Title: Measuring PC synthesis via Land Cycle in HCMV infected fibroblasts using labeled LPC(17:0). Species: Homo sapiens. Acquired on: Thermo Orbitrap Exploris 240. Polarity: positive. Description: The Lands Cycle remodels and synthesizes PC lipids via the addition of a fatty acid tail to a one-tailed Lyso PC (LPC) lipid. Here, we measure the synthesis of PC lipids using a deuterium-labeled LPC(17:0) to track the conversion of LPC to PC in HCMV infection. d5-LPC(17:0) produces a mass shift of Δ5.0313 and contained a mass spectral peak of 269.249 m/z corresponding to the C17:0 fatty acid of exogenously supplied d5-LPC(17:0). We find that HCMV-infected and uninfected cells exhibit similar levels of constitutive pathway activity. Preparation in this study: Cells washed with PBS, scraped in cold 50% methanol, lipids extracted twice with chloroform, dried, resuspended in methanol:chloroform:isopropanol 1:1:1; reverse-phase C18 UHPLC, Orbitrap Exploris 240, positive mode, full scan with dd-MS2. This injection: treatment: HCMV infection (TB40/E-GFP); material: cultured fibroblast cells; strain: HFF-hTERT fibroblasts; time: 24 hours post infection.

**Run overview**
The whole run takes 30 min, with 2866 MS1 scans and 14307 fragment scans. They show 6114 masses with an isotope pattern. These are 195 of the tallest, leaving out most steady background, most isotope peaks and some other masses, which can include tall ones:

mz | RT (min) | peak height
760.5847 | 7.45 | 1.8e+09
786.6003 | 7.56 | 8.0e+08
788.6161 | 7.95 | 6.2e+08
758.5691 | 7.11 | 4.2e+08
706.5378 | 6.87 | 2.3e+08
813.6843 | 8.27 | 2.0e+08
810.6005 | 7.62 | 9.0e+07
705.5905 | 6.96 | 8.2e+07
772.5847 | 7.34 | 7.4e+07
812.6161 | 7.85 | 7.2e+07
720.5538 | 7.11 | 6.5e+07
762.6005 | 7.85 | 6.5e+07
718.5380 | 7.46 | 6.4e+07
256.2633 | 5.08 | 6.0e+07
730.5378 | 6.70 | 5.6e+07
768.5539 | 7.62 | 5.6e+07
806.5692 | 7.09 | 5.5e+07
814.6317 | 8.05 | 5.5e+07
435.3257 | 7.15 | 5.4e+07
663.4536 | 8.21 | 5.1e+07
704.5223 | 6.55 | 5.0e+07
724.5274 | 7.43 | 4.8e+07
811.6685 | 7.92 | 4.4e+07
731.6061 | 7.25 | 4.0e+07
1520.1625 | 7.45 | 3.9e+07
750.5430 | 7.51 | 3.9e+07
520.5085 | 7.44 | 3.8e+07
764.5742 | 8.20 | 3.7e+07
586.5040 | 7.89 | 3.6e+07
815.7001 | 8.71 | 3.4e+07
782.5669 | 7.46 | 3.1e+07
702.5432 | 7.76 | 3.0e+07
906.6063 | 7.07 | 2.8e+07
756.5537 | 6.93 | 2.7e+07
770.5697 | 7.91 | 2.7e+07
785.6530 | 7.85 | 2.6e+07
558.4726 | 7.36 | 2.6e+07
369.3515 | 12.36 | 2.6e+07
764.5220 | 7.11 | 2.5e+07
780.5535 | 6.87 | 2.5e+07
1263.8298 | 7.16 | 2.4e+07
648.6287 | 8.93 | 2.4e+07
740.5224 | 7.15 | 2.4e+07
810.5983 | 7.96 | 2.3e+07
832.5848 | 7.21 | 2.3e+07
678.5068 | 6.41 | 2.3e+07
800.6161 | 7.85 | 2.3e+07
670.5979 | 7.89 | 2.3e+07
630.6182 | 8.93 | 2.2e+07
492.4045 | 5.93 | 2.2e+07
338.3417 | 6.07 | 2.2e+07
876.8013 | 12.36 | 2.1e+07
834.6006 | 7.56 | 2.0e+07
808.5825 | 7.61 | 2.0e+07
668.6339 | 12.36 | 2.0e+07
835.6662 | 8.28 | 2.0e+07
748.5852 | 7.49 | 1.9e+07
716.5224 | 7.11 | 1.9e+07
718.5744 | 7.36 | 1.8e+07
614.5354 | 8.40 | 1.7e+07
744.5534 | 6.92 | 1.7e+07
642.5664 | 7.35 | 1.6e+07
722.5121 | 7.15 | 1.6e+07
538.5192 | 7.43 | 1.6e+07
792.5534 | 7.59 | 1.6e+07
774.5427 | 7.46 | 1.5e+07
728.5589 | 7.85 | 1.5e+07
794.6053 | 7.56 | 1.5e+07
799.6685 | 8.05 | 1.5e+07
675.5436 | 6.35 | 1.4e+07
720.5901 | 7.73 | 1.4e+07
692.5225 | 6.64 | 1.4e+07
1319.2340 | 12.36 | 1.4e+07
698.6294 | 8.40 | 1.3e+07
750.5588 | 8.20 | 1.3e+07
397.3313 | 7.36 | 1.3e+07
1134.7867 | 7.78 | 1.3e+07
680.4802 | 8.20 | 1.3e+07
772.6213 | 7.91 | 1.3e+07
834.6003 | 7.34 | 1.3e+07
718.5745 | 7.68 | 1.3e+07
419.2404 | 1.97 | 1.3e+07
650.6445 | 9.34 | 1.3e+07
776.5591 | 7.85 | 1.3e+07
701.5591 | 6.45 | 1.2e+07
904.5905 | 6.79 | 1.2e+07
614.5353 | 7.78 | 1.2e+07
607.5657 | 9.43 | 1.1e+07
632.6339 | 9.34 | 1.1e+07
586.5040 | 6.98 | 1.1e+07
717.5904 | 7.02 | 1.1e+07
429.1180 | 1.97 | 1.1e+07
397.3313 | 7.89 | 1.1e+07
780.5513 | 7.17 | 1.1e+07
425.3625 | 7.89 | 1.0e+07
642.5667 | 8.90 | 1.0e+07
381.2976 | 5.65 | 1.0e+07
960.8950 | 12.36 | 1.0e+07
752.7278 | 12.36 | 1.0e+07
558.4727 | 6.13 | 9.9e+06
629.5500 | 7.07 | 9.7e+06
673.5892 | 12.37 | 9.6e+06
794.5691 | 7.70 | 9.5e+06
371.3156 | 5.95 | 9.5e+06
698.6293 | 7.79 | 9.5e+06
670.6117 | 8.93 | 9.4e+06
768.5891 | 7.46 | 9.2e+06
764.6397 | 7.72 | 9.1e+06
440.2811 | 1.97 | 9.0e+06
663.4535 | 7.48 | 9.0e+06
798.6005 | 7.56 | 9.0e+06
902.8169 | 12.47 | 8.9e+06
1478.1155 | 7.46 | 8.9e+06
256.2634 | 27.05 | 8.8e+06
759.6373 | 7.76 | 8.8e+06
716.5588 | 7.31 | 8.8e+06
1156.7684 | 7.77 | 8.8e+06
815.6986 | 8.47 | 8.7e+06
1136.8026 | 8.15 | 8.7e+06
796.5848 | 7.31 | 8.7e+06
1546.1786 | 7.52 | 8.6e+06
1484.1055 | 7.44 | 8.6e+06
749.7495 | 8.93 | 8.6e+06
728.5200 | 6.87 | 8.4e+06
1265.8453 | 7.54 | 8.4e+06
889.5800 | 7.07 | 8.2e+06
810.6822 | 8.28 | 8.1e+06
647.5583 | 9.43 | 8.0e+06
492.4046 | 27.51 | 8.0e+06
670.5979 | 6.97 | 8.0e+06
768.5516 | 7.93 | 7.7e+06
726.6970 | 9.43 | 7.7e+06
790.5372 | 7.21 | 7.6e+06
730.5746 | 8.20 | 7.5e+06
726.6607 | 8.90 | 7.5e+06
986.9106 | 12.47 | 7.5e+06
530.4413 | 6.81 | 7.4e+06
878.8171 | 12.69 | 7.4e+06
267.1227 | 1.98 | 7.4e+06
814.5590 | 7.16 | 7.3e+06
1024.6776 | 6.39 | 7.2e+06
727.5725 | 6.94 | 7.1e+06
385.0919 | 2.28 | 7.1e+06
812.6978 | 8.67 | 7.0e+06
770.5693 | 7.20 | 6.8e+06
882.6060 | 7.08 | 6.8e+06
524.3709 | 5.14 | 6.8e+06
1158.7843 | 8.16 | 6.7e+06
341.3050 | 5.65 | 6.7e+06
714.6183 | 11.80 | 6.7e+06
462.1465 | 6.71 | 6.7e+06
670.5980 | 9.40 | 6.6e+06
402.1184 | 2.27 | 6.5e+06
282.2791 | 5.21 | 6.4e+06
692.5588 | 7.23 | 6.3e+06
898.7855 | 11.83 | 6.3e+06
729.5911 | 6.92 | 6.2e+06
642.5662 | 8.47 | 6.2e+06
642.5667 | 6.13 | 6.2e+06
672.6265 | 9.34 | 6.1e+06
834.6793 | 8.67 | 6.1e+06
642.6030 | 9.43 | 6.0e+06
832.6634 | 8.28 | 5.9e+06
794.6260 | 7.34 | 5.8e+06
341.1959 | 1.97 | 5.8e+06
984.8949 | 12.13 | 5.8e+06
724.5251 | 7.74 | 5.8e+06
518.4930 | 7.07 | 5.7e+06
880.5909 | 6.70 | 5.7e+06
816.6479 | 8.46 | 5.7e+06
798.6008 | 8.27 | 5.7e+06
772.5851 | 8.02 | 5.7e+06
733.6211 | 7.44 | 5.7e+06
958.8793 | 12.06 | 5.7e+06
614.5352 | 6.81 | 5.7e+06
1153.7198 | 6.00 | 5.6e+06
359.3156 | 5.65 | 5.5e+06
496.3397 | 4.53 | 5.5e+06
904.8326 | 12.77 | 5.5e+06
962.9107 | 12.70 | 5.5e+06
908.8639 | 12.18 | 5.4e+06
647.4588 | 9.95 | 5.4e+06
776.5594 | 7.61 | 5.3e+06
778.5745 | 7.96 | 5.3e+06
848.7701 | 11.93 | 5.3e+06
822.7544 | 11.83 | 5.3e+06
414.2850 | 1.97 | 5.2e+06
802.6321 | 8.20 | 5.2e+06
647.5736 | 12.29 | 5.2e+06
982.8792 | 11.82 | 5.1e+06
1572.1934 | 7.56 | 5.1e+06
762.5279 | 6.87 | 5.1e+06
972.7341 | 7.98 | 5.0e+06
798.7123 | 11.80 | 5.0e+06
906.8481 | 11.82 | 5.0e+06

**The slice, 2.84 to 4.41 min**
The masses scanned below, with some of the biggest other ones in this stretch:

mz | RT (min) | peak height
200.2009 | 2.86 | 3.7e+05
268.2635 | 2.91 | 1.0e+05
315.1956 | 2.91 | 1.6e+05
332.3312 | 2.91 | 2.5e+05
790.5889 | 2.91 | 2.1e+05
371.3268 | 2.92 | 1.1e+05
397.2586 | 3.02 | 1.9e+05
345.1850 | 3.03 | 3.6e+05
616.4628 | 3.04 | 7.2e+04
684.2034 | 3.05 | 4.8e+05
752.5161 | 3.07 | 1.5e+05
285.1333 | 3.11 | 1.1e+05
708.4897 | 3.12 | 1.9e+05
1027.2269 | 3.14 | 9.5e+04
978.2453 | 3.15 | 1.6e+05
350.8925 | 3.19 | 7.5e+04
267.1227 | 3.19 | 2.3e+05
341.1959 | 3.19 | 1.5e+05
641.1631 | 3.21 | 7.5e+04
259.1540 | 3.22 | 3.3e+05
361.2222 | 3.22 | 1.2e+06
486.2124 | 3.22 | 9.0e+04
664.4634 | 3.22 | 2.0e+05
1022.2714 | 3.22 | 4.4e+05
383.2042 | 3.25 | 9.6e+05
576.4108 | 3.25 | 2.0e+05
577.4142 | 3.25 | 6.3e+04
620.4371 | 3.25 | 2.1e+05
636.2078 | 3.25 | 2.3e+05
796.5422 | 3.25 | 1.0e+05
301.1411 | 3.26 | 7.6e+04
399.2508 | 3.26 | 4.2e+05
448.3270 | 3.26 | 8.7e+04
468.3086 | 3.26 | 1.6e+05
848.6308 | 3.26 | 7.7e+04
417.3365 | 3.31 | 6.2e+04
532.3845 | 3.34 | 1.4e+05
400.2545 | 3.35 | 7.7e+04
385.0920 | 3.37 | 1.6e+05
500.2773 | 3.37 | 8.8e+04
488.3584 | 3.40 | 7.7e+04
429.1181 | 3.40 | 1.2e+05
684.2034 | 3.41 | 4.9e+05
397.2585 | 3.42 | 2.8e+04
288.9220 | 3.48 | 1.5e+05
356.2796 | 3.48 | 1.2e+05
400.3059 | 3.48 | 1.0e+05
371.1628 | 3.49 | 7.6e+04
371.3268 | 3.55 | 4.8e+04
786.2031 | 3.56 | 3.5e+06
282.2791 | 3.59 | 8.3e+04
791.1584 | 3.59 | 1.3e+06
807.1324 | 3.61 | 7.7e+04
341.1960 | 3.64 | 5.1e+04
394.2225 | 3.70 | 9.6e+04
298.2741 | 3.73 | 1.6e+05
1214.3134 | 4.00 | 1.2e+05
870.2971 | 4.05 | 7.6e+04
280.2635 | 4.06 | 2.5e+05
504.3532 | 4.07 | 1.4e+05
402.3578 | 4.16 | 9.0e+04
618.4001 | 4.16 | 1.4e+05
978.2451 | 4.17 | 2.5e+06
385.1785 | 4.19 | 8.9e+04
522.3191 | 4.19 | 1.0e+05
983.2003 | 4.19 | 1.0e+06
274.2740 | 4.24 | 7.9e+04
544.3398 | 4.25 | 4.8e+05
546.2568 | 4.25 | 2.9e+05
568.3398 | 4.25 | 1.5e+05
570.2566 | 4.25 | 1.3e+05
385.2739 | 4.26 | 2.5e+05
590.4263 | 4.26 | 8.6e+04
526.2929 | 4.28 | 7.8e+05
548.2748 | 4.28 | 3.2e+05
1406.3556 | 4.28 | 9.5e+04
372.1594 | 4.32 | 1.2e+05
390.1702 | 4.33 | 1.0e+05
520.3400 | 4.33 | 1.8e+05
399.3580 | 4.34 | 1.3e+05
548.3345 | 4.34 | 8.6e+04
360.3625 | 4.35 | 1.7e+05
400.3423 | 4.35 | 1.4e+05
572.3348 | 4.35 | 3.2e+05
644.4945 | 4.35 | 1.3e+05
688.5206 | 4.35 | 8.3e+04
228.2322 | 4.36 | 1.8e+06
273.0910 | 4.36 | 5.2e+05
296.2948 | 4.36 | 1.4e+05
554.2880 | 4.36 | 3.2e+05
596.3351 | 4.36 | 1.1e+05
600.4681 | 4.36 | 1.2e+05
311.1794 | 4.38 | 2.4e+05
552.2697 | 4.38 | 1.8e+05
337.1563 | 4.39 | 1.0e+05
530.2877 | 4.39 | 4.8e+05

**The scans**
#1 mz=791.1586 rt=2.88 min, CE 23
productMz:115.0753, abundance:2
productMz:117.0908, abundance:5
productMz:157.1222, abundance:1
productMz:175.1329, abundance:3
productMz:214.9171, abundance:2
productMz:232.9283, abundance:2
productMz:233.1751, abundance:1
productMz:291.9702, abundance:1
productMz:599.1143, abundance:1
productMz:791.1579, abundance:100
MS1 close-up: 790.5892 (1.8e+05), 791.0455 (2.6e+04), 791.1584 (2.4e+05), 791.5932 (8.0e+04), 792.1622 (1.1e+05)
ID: Best ion formula, uncertain: C40H32NaO16+. Another ion of the same compound would help confirm this. The spectrum may be mixed.

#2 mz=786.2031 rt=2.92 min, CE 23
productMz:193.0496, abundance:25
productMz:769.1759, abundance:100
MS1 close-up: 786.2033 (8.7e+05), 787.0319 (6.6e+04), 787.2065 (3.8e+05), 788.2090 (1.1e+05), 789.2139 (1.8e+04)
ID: Comes out with scan 1, and the two masses fit one molecule, C40H32O16, as [M+Na]+ there and [M+NH4]+ here. Losses from the precursor: NH3 to 769.1759. Assigned product ions: 769.1759 C40H33O16+, 193.0496 C10H9O4+. [M+NH4]+ of C40H32O16, probably O=C1OCCOC(=O)c2ccc(cc2)C(=O)OCCOC(=O)c2ccc(cc2)C(=O)OCCOC(=O)c2ccc(cc2)C(=O)OCCOC(=O)c2ccc1cc2.
Possible structures for C40H32O16 [M+NH4]+ (probability): O=C1OCCOC(=O)c2ccc(cc2)C(=O)OCCOC(=O)c2ccc(cc2)C(=O)OCCOC(=O)c2ccc(cc2)C(=O)OCCOC(=O)c2ccc1cc2 (0.72); something else (0.28)

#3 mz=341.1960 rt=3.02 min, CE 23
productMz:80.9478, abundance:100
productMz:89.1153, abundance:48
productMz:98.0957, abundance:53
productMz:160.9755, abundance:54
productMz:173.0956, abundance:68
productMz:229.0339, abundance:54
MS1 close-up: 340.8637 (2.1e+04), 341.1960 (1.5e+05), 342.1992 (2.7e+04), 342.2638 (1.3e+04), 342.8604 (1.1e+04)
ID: Best ion formula, uncertain: C18H29O6+. Another ion of the same compound would help confirm this. Much of the strong signal is not assigned to this ion.

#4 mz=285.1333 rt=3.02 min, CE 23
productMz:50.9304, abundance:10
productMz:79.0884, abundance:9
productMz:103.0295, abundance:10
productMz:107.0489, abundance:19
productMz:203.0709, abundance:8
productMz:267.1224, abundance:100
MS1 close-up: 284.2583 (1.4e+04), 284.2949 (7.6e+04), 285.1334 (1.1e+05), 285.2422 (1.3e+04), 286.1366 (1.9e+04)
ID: Losses from the precursor: H2O to 267.1224. Best ion formula, uncertain: C14H21O6+.

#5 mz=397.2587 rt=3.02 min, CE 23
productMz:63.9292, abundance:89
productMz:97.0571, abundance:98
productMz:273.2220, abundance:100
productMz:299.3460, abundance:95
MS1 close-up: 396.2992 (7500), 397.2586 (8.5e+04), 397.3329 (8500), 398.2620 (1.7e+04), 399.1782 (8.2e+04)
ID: Best ion formula, uncertain: C22H37O6+.

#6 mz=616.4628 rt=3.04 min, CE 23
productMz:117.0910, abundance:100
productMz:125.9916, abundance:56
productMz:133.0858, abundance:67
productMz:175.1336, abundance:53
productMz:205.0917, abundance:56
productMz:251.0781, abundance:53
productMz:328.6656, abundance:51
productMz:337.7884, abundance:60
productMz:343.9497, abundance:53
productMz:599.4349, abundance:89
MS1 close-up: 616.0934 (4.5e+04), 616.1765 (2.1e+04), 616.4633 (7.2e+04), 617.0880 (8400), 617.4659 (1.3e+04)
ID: Losses from the precursor: NH3 to 599.4349. Likely PPG (10), CC(O)COC(C)COC(C)COC(C)COC(C)COC(C)COC(C)COC(C)COC(C)COC(C)CO or a close isomer (C30H62O11, [M+NH4]+). Likely class: Organooxygen compounds. This scan alone may not settle the call. The spectrum may be mixed.
Possible structures for C30H62O11 [M+NH4]+ (probability): PPG (10), CC(O)COC(C)COC(C)COC(C)COC(C)COC(C)COC(C)COC(C)COC(C)COC(C)CO (0.43); CC(O)COC(C)COC(C)COC(C)COC(C)COCC(C)OCC(C)OCC(C)OCC(C)OCC(C)O (0.09); something else (0.48)

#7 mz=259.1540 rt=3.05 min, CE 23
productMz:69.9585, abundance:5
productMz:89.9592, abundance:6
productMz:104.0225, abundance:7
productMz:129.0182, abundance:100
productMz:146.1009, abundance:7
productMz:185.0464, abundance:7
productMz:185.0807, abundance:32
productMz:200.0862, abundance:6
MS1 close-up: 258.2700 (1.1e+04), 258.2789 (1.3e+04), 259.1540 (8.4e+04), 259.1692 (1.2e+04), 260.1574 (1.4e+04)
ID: Likely formula C13H22O5 ([M+H]+, ion C13H23O5+). This scan alone may not settle the call.
Possible structures for C13H22O5 [M+H]+ (probability): dibutyl 3-oxopentanedioate, CCCCOC(=O)CC(=O)CC(=O)OCCCC (0.07); dibutyl 2-acetylpropanedioate, CCCCOC(=O)C(C(C)=O)C(=O)OCCCC (0.04); something else (0.89)

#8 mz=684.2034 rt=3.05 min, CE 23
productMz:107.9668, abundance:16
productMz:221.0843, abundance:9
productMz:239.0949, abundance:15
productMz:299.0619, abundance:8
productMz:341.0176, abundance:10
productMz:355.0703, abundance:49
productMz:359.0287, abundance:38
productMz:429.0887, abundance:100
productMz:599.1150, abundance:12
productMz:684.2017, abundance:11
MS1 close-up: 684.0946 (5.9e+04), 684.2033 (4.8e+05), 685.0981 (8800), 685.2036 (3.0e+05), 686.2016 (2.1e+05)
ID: Likely siloxane background ion.

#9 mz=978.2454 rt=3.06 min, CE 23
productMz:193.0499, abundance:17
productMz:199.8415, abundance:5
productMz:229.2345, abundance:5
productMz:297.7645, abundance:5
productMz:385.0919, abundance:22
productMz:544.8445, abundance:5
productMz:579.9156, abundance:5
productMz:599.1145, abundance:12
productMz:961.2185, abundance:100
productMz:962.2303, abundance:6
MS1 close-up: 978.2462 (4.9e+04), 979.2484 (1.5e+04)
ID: Losses from the precursor: NH3 to 961.2185. Assigned product ions: 961.2185 C50H41O20+, 385.0919 C20H17O8+, 193.0499 C10H9O4+. [M+NH4]+ of C50H40O20, probably O=C1OCCOC(=O)c2ccc(cc2)C(=O)OCCOC(=O)c2ccc(cc2)C(=O)OCCOC(=O)c2ccc(cc2)C(=O)OCCOC(=O)c2ccc(cc2)C(=O)OCCOC(=O)c2ccc1cc2.
Possible structures for C50H40O20 [M+NH4]+ (probability): O=C1OCCOC(=O)c2ccc(cc2)C(=O)OCCOC(=O)c2ccc(cc2)C(=O)OCCOC(=O)c2ccc(cc2)C(=O)OCCOC(=O)c2ccc(cc2)C(=O)OCCOC(=O)c2ccc1cc2 (0.78); something else (0.22)

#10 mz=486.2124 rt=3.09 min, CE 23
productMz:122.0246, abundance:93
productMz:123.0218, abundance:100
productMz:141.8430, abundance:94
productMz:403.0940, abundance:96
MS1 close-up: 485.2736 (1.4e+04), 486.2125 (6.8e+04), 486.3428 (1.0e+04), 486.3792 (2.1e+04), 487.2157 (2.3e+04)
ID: Best ion formula, uncertain: C26H32NO8+. Another ion of the same compound would help confirm this.

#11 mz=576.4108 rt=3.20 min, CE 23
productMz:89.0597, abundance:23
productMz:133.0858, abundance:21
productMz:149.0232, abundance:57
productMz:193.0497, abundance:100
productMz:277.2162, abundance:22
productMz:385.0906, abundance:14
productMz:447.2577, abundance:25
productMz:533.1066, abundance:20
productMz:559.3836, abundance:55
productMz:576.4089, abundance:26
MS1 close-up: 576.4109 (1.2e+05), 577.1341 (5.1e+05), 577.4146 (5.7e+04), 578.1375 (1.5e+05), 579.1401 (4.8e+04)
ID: Assigned product ions: 193.0497 C10H9O4+, 149.0232 C8H5O3+. Likely formula C30H54O9 ([M+NH4]+, ion C30H58NO9+). Likely class: Benzene and substituted derivatives.
Possible structures for C30H54O9 [M+NH4]+ (probability): Anapoe-X-114, CC(C)(C)CC(C)(C)c1ccc(OCCOCCOCCOCCOCCOCCOCCOCCO)cc1 (0.48); CCCCCCCCc1ccc(OCCOCCOCCOCCOCCOCCOCCOCCO)cc1 (0.04); something else (0.48)

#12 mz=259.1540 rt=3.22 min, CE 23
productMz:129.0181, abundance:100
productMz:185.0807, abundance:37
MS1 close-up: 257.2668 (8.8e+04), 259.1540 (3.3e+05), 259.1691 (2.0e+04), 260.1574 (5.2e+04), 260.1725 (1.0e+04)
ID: Likely formula C13H22O5 ([M+H]+, ion C13H23O5+).
Possible structures for C13H22O5 [M+H]+ (probability): dibutyl 3-oxopentanedioate, CCCCOC(=O)CC(=O)CC(=O)OCCCC (0.08); dibutyl 2-acetylpropanedioate, CCCCOC(=O)C(C(C)=O)C(=O)OCCCC (0.04); something else (0.88)

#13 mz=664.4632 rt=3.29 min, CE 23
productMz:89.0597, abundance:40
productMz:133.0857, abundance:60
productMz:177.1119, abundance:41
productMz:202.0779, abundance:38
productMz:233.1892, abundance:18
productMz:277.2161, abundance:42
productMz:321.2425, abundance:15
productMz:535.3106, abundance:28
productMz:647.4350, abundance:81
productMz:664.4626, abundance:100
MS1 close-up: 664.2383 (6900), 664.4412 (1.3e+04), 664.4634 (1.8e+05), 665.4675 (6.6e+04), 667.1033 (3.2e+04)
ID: Likely formula C34H62O11 ([M+NH4]+, ion C34H66NO11+). Likely class: Benzene and substituted derivatives.
Possible structures for C34H62O11 [M+NH4]+ (probability): Oxtoxynol-10, CC(C)(C)CC(C)(C)c1ccc(OCCOCCOCCOCCOCCOCCOCCOCCOCCOCCO)cc1 (0.50); CCCCCC(C)(C)c1ccc(OCCOCCOCCOCCOCCOCCOCCOCCOCCOCCO)cc1 (0.04); something else (0.46)

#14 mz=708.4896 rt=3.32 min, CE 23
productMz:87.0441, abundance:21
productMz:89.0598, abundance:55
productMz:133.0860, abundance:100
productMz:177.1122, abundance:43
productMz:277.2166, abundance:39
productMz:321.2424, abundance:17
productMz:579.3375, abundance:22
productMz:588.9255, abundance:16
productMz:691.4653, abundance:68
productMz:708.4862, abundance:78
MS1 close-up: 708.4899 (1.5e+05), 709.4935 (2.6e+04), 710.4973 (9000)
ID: Likely formula C36H66O12 ([M+NH4]+, ion C36H70NO12+).
Possible structures for C36H66O12 [M+NH4]+ (probability): CCCCCCCCc1ccc(OCCOCCOCCOCCOCCOCCOCCOCCOCCOCCOCCO)cc1 (0.42); Octoxynol-11, CC(C)(C)CC(C)(C)c1ccc(OCCOCCOCCOCCOCCOCCOCCOCCOCCOCCOCCO)cc1 (0.36); something else (0.22)

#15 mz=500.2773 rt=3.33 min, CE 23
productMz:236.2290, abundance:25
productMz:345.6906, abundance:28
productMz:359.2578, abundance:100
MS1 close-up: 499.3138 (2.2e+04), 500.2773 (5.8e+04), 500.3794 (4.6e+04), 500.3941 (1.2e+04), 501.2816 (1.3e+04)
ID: Composition C25H43NO7P+; not identified further. Likely class: Glycerophospholipids.

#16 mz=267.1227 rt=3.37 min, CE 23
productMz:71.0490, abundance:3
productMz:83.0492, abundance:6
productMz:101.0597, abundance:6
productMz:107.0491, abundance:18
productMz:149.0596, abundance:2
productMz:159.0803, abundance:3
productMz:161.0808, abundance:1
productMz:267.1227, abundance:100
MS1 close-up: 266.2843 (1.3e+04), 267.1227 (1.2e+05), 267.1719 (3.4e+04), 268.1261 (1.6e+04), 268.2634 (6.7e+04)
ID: Peaks explained: 107.0491 C7H7O+, 101.0597 C5H9O2+. Composition C14H19O5+; not identified further.

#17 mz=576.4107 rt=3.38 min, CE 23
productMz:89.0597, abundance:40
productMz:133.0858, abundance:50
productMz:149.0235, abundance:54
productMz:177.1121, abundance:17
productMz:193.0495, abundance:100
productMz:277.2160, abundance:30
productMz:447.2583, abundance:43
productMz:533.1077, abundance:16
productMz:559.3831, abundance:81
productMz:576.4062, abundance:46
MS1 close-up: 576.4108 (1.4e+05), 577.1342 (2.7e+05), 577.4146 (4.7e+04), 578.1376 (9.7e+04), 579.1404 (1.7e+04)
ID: Assigned product ions: 559.3831 C30H55O9+, 193.0495 C10H9O4+, 149.0235 C8H5O3+, 133.0858 C6H13O3+. Likely formula C30H54O9 ([M+NH4]+, ion C30H58NO9+). Likely class: Benzene and substituted derivatives.
Possible structures for C30H54O9 [M+NH4]+ (probability): Anapoe-X-114, CC(C)(C)CC(C)(C)c1ccc(OCCOCCOCCOCCOCCOCCOCCOCCO)cc1 (0.48); CCCCCCCCc1ccc(OCCOCCOCCOCCOCCOCCOCCOCCO)cc1 (0.04); something else (0.48)

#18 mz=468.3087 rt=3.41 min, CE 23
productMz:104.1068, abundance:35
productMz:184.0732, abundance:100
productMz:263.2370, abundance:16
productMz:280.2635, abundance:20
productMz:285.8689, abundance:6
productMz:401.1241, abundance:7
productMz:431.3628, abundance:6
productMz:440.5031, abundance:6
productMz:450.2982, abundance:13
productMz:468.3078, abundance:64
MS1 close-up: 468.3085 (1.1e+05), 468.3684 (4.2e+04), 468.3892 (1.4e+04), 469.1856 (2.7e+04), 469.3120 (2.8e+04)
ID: Fragments are those of a lysophosphatidylcholine. Mass fits LPC 14:0, C22H46NO7P, as [M+H]+. The spectrum gives chain length, not branching or attachment site.

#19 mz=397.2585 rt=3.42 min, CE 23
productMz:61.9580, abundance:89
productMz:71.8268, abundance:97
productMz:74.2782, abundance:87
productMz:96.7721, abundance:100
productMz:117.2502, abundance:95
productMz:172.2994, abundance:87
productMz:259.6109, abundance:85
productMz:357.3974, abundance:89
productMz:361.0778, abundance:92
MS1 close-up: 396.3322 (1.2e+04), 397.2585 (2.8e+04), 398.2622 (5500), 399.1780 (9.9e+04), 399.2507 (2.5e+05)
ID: Best ion formula, uncertain: C22H37O6+. Much of the strong signal is not assigned to this ion.

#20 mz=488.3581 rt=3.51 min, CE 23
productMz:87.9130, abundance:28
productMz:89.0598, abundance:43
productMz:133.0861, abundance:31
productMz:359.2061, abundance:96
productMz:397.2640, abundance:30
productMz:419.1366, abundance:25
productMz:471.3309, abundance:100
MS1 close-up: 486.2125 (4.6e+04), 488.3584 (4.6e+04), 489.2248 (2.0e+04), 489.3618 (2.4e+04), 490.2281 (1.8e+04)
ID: Fragments: 471.3309 C26H47O7+, 359.2061 C18H31O7+. Best ion formula, uncertain: C26H50NO7+.

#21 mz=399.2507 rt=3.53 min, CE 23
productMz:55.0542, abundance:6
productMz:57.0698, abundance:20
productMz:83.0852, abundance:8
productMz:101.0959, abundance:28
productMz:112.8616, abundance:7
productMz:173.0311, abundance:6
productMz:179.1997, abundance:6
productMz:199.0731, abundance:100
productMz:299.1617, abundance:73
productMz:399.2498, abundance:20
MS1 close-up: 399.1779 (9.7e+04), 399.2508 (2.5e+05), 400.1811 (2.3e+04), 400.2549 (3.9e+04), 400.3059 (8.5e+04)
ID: [M+H]+, C18H39O7P, CCCCOCCOP(=O)(OCCOCCCC)OCCOCCCC, Tri(butoxyethyl)phosphate [level 2]

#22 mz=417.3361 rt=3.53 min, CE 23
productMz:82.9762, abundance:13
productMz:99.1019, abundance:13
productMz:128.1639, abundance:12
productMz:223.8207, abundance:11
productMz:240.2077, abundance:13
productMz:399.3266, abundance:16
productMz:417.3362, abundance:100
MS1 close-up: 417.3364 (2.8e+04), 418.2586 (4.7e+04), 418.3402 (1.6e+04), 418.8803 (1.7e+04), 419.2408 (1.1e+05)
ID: Best ion formula, uncertain: C27H45O3+.

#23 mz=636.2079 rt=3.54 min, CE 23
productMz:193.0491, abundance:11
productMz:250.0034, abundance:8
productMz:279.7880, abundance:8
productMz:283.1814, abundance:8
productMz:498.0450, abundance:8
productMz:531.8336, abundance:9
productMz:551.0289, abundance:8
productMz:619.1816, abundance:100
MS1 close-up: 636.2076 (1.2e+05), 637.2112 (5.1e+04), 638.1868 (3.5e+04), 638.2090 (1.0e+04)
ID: Losses from the precursor: NH3 to 619.1816. Ranked ion formulas (unconfirmed): C33H34NO12+, score 0.75. If right, neutral C33H30O12, [M+NH4]+.

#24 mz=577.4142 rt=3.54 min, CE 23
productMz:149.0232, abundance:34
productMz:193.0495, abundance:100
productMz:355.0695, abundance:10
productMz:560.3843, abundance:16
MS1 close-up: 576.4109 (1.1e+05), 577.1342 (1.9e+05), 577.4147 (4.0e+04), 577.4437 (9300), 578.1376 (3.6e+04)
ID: [M+NH4]+ of C30H54O9; best candidate, uncertain: Anapoe-X-114, CC(C)(C)CC(C)(C)c1ccc(OCCOCCOCCOCCOCCOCCOCCOCCO)cc1. The selected precursor is its M+1 isotope peak. The spectrum may be mixed.

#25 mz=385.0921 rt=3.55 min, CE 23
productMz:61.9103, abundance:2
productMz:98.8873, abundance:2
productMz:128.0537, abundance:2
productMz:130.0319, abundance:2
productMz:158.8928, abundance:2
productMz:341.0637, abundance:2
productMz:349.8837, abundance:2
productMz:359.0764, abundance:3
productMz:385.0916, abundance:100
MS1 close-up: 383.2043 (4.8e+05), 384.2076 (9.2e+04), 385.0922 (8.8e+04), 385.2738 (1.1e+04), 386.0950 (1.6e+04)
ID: Best ion formula, uncertain: C20H17O8+. This scan alone may not settle the call.

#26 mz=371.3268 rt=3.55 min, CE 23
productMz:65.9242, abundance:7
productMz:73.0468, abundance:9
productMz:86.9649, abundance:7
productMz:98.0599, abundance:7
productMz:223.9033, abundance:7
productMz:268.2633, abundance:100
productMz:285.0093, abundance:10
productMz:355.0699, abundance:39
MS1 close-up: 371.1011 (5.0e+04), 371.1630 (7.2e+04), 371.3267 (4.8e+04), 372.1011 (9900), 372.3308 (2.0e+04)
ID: Assigned product ions: 268.2633 C17H34NO+, 98.0599 C5H8NO+. Best ion formula, uncertain: C21H43N2O3+. The spectrum may be mixed.

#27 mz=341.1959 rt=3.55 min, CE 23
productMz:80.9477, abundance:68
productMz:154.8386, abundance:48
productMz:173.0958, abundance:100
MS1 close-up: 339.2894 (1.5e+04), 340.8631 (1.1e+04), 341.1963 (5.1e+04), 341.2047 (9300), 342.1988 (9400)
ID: Best ion formula, uncertain: C18H29O6+.

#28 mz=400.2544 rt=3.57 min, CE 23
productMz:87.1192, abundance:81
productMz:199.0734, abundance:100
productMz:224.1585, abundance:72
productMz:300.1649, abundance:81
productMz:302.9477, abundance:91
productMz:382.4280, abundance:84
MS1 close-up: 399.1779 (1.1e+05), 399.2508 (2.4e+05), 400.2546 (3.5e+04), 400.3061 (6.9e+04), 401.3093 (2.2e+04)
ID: Best ion formula, uncertain: C18H40O7P+. The selected precursor is its M+1 isotope peak. The spectrum may be mixed.

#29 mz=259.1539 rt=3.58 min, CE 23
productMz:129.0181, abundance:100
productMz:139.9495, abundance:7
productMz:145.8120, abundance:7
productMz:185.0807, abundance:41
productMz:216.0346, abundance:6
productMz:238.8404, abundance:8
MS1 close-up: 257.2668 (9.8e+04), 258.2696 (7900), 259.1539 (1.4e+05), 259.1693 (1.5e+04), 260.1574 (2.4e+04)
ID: Likely formula C13H22O5 ([M+H]+, ion C13H23O5+). This scan alone may not settle the call.
Possible structures for C13H22O5 [M+H]+ (probability): dibutyl 3-oxopentanedioate, CCCCOC(=O)CC(=O)CC(=O)OCCCC (0.07); dibutyl 2-acetylpropanedioate, CCCCOC(=O)C(C(C)=O)C(=O)OCCCC (0.04); something else (0.89)

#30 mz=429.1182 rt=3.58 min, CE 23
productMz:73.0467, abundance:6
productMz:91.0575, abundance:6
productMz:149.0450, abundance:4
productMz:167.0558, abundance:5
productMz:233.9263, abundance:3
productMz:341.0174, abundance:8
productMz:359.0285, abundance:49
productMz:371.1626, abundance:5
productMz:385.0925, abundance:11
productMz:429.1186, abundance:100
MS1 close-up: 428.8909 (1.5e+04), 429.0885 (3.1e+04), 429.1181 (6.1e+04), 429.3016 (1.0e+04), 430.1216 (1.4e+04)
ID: Likely siloxane background ion.

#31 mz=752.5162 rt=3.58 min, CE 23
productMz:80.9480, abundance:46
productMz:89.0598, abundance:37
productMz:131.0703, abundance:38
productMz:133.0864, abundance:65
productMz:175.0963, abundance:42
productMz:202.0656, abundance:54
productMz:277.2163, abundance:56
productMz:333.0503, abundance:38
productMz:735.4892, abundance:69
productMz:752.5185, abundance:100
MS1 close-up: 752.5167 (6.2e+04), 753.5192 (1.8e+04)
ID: Losses from the precursor: NH3 to 735.4892. Best ion formula, uncertain: C38H74NO13+. Likely class: Benzene and substituted derivatives. This scan alone may not settle the call.

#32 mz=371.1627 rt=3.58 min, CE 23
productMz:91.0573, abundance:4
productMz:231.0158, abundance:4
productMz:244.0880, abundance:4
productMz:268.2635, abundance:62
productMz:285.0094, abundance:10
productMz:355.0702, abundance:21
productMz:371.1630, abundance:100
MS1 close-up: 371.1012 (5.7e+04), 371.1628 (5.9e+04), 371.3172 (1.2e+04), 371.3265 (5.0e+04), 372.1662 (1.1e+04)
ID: Likely siloxane background ion. The spectrum may be mixed.

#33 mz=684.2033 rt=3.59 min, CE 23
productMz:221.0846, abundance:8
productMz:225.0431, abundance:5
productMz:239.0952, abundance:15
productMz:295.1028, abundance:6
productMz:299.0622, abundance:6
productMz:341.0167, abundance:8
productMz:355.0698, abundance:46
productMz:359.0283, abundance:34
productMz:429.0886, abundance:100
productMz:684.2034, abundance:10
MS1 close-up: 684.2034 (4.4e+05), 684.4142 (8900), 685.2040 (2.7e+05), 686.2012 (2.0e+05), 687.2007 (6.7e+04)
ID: Likely siloxane background ion.

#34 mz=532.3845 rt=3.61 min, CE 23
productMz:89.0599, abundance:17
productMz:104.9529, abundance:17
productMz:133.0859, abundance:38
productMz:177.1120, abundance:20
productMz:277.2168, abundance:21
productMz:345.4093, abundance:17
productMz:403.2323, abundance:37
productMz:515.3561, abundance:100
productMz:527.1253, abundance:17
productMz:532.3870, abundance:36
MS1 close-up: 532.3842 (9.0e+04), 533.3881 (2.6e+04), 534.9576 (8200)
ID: [M+NH4]+ of C28H50O8; best candidate, uncertain: CC(C)(C)CC(C)(C)c1ccc(OCCOCCOCCOCCOCCOCCOCCO)cc1. This scan alone may not settle the call.
Possible structures for C28H50O8 [M+NH4]+ (probability): CC(C)(C)CC(C)(C)c1ccc(OCCOCCOCCOCCOCCOCCOCCO)cc1 (0.67); CCCCCC(C)(C)c1ccc(OCCOCCOCCOCCOCCOCCOCCO)cc1 (0.04); something else (0.29)

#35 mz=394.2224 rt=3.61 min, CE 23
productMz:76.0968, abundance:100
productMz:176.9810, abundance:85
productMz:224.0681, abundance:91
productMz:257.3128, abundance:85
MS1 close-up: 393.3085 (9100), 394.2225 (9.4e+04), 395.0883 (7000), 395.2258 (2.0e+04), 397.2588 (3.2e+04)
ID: Best ion formula, uncertain: C21H32NO6+. Another ion of the same compound would help confirm this.

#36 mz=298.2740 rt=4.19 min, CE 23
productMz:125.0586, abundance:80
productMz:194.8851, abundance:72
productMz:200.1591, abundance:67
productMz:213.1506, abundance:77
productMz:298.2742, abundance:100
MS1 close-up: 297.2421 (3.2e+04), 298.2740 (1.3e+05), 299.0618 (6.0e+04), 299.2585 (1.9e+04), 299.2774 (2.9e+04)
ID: Best ion formula, uncertain: C18H36NO2+. Much of the strong signal is not assigned to this ion.

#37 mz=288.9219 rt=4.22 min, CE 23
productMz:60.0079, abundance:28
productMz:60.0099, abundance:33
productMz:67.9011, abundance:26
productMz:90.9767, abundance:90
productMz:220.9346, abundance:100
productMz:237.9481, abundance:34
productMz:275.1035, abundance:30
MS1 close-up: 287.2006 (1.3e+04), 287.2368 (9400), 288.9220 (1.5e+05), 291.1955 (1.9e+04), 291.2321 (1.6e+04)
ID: Likely inorganic or metal-containing ion.

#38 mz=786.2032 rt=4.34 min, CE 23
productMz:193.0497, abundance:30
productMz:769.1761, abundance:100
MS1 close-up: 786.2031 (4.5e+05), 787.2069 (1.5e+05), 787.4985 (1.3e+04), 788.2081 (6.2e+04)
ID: This mass peaks at the same time as that of scan 1, and together they fit one molecule, C40H32O16, as [M+Na]+ there and [M+NH4]+ here. Losses from the precursor: NH3 to 769.1761. [M+NH4]+ of C40H32O16, probably O=C1OCCOC(=O)c2ccc(cc2)C(=O)OCCOC(=O)c2ccc(cc2)C(=O)OCCOC(=O)c2ccc(cc2)C(=O)OCCOC(=O)c2ccc1cc2.
Possible structures for C40H32O16 [M+NH4]+ (probability): O=C1OCCOC(=O)c2ccc(cc2)C(=O)OCCOC(=O)c2ccc(cc2)C(=O)OCCOC(=O)c2ccc(cc2)C(=O)OCCOC(=O)c2ccc1cc2 (0.72); something else (0.28)

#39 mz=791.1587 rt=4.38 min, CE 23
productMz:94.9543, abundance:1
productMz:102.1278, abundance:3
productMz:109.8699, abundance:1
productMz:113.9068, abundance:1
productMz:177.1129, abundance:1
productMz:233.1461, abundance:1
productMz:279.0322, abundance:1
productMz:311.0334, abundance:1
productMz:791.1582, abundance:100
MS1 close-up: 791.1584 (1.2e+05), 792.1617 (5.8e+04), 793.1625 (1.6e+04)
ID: This mass peaks at the same time as that of scan 2, and together they fit one molecule, C40H32O16, as [M+NH4]+ there and [M+Na]+ here. That would make the ion C40H32NaO16+.

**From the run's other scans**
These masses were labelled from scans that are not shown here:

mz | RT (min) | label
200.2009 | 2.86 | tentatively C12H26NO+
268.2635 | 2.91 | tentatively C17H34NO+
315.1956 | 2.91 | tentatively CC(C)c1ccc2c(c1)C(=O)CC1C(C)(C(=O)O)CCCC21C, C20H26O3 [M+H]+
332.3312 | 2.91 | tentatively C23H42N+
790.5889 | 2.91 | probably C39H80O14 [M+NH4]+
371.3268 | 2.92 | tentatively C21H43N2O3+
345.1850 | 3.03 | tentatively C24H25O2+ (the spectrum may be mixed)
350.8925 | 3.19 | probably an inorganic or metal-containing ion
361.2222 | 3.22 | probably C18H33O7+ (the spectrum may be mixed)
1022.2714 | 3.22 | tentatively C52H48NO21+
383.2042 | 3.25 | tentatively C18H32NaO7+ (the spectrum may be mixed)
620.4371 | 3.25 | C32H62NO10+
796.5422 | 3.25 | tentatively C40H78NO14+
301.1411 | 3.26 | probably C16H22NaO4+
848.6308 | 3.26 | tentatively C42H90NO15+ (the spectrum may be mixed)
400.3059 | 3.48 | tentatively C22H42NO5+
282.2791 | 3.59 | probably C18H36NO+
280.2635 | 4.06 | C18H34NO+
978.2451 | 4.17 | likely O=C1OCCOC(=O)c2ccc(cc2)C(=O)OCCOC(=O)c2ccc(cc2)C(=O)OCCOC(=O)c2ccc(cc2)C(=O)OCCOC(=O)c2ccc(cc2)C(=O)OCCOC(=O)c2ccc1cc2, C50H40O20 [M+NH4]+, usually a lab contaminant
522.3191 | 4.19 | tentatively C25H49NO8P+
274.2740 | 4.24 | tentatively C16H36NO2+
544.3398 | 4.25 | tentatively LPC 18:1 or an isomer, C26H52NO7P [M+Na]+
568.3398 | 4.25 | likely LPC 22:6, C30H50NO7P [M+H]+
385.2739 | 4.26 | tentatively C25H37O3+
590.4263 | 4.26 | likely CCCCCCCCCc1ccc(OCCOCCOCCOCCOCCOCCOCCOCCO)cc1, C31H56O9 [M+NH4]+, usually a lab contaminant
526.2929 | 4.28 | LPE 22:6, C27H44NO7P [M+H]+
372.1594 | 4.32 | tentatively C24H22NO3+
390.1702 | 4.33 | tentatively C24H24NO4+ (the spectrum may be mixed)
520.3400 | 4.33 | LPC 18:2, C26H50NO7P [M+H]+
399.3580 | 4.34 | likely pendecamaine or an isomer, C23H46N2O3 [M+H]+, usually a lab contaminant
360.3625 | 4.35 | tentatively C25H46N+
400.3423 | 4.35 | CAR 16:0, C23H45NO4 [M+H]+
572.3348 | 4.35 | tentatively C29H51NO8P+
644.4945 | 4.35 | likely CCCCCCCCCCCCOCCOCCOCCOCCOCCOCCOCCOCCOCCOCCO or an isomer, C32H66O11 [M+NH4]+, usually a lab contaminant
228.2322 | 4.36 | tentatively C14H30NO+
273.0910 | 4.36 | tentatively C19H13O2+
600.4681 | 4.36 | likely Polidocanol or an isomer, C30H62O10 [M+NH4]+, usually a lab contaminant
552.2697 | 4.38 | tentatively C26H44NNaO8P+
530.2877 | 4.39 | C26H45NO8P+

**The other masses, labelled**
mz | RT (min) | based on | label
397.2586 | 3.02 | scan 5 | tentatively C22H37O6+
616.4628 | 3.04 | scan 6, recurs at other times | likely PPG (10) or an isomer, C30H62O11 [M+NH4]+ (the spectrum may be mixed), usually a lab contaminant (perhaps background, or a peak's tail)
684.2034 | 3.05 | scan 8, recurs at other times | probably a siloxane background ion (perhaps background, or a peak's tail)
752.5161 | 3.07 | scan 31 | tentatively C38H74NO13+
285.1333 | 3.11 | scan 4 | tentatively C14H21O6+
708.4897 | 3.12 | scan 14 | probably C36H66O12 [M+NH4]+
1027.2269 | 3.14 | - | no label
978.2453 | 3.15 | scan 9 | likely O=C1OCCOC(=O)c2ccc(cc2)C(=O)OCCOC(=O)c2ccc(cc2)C(=O)OCCOC(=O)c2ccc(cc2)C(=O)OCCOC(=O)c2ccc(cc2)C(=O)OCCOC(=O)c2ccc1cc2, C50H40O20 [M+NH4]+, usually a lab contaminant
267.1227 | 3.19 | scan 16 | C14H19O5+
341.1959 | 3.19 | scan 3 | tentatively C18H29O6+ (the spectrum may be mixed)
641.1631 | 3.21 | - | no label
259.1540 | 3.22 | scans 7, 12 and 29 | probably C13H22O5 [M+H]+
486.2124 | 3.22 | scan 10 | tentatively C26H32NO8+
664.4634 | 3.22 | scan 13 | probably C34H62O11 [M+NH4]+
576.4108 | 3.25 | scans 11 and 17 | probably C30H54O9 [M+NH4]+
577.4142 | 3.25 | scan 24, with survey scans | probably an isotope peak of 576.4108
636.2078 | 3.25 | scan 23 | no label
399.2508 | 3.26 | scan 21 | putatively Tri(butoxyethyl)phosphate, C18H39O7P [M+H]+, usually a lab contaminant
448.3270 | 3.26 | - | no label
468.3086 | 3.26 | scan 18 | LPC 14:0, C22H46NO7P [M+H]+
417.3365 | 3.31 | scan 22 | tentatively C27H45O3+
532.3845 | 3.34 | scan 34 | tentatively CC(C)(C)CC(C)(C)c1ccc(OCCOCCOCCOCCOCCOCCOCCO)cc1, C28H50O8 [M+NH4]+, usually a lab contaminant
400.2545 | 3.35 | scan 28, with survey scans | probably an isotope peak of 399.2508
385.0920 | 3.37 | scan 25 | tentatively C20H17O8+
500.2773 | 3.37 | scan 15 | C25H43NO7P+
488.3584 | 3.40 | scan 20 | tentatively C26H50NO7+
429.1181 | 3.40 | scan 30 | probably a siloxane background ion
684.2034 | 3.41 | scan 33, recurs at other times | probably a siloxane background ion (perhaps background, or a peak's tail)
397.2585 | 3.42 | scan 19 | tentatively C22H37O6+ (the spectrum may be mixed)
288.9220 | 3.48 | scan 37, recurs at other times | probably an inorganic or metal-containing ion (perhaps background, or a peak's tail)
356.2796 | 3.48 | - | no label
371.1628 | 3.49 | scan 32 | probably a siloxane background ion
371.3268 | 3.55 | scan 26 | tentatively C21H43N2O3+ (the spectrum may be mixed)
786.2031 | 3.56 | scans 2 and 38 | likely O=C1OCCOC(=O)c2ccc(cc2)C(=O)OCCOC(=O)c2ccc(cc2)C(=O)OCCOC(=O)c2ccc(cc2)C(=O)OCCOC(=O)c2ccc1cc2, C40H32O16 [M+NH4]+, usually a lab contaminant
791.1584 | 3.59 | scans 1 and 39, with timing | probably [M+Na]+ of the molecule that gives 786.2031 (C40H32O16), usually a lab contaminant
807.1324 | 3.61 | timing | probably [M+K]+ of the molecule that gives 786.2031 (C40H32O16), usually a lab contaminant
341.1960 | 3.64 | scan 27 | tentatively C18H29O6+
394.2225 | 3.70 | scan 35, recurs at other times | tentatively C21H32NO6+ (perhaps background, or a peak's tail)
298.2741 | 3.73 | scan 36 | tentatively C18H36NO2+ (the spectrum may be mixed)
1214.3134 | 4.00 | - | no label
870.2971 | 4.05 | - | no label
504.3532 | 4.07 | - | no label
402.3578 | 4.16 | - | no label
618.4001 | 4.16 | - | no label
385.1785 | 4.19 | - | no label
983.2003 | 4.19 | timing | probably [M+Na]+ of the molecule that gives 978.2451 (C50H40O20), usually a lab contaminant
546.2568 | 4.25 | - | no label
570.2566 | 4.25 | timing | probably [M+2Na-H]+ of the molecule that gives 526.2929 (LPE 22:6)
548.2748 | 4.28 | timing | probably [M+Na]+ of the molecule that gives 526.2929 (LPE 22:6)
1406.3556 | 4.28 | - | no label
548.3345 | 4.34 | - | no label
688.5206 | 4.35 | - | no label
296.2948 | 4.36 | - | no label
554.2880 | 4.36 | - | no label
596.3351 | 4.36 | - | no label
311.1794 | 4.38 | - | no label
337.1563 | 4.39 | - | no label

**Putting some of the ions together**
- At 3.56 min, 3 masses probably come from one molecule, likely O=C1OCCOC(=O)c2ccc(cc2)C(=O)OCCOC(=O)c2ccc(cc2)C(=O)OCCOC(=O)c2ccc(cc2)C(=O)OCCOC(=O)c2ccc1cc2 (C40H32O16), usually a lab contaminant: 786.2031 [M+NH4]+, 791.1584 [M+Na]+ and 807.1324 [M+K]+.
- At 4.17 min, 2 masses probably come from one molecule, likely O=C1OCCOC(=O)c2ccc(cc2)C(=O)OCCOC(=O)c2ccc(cc2)C(=O)OCCOC(=O)c2ccc(cc2)C(=O)OCCOC(=O)c2ccc(cc2)C(=O)OCCOC(=O)c2ccc1cc2 (C50H40O20), usually a lab contaminant: 978.2451 [M+NH4]+ and 983.2003 [M+Na]+.
- At 4.28 min, 3 masses probably come from one molecule, LPE 22:6 (C27H44NO7P): 526.2929 [M+H]+, 548.2748 [M+Na]+ and 570.2566 [M+2Na-H]+.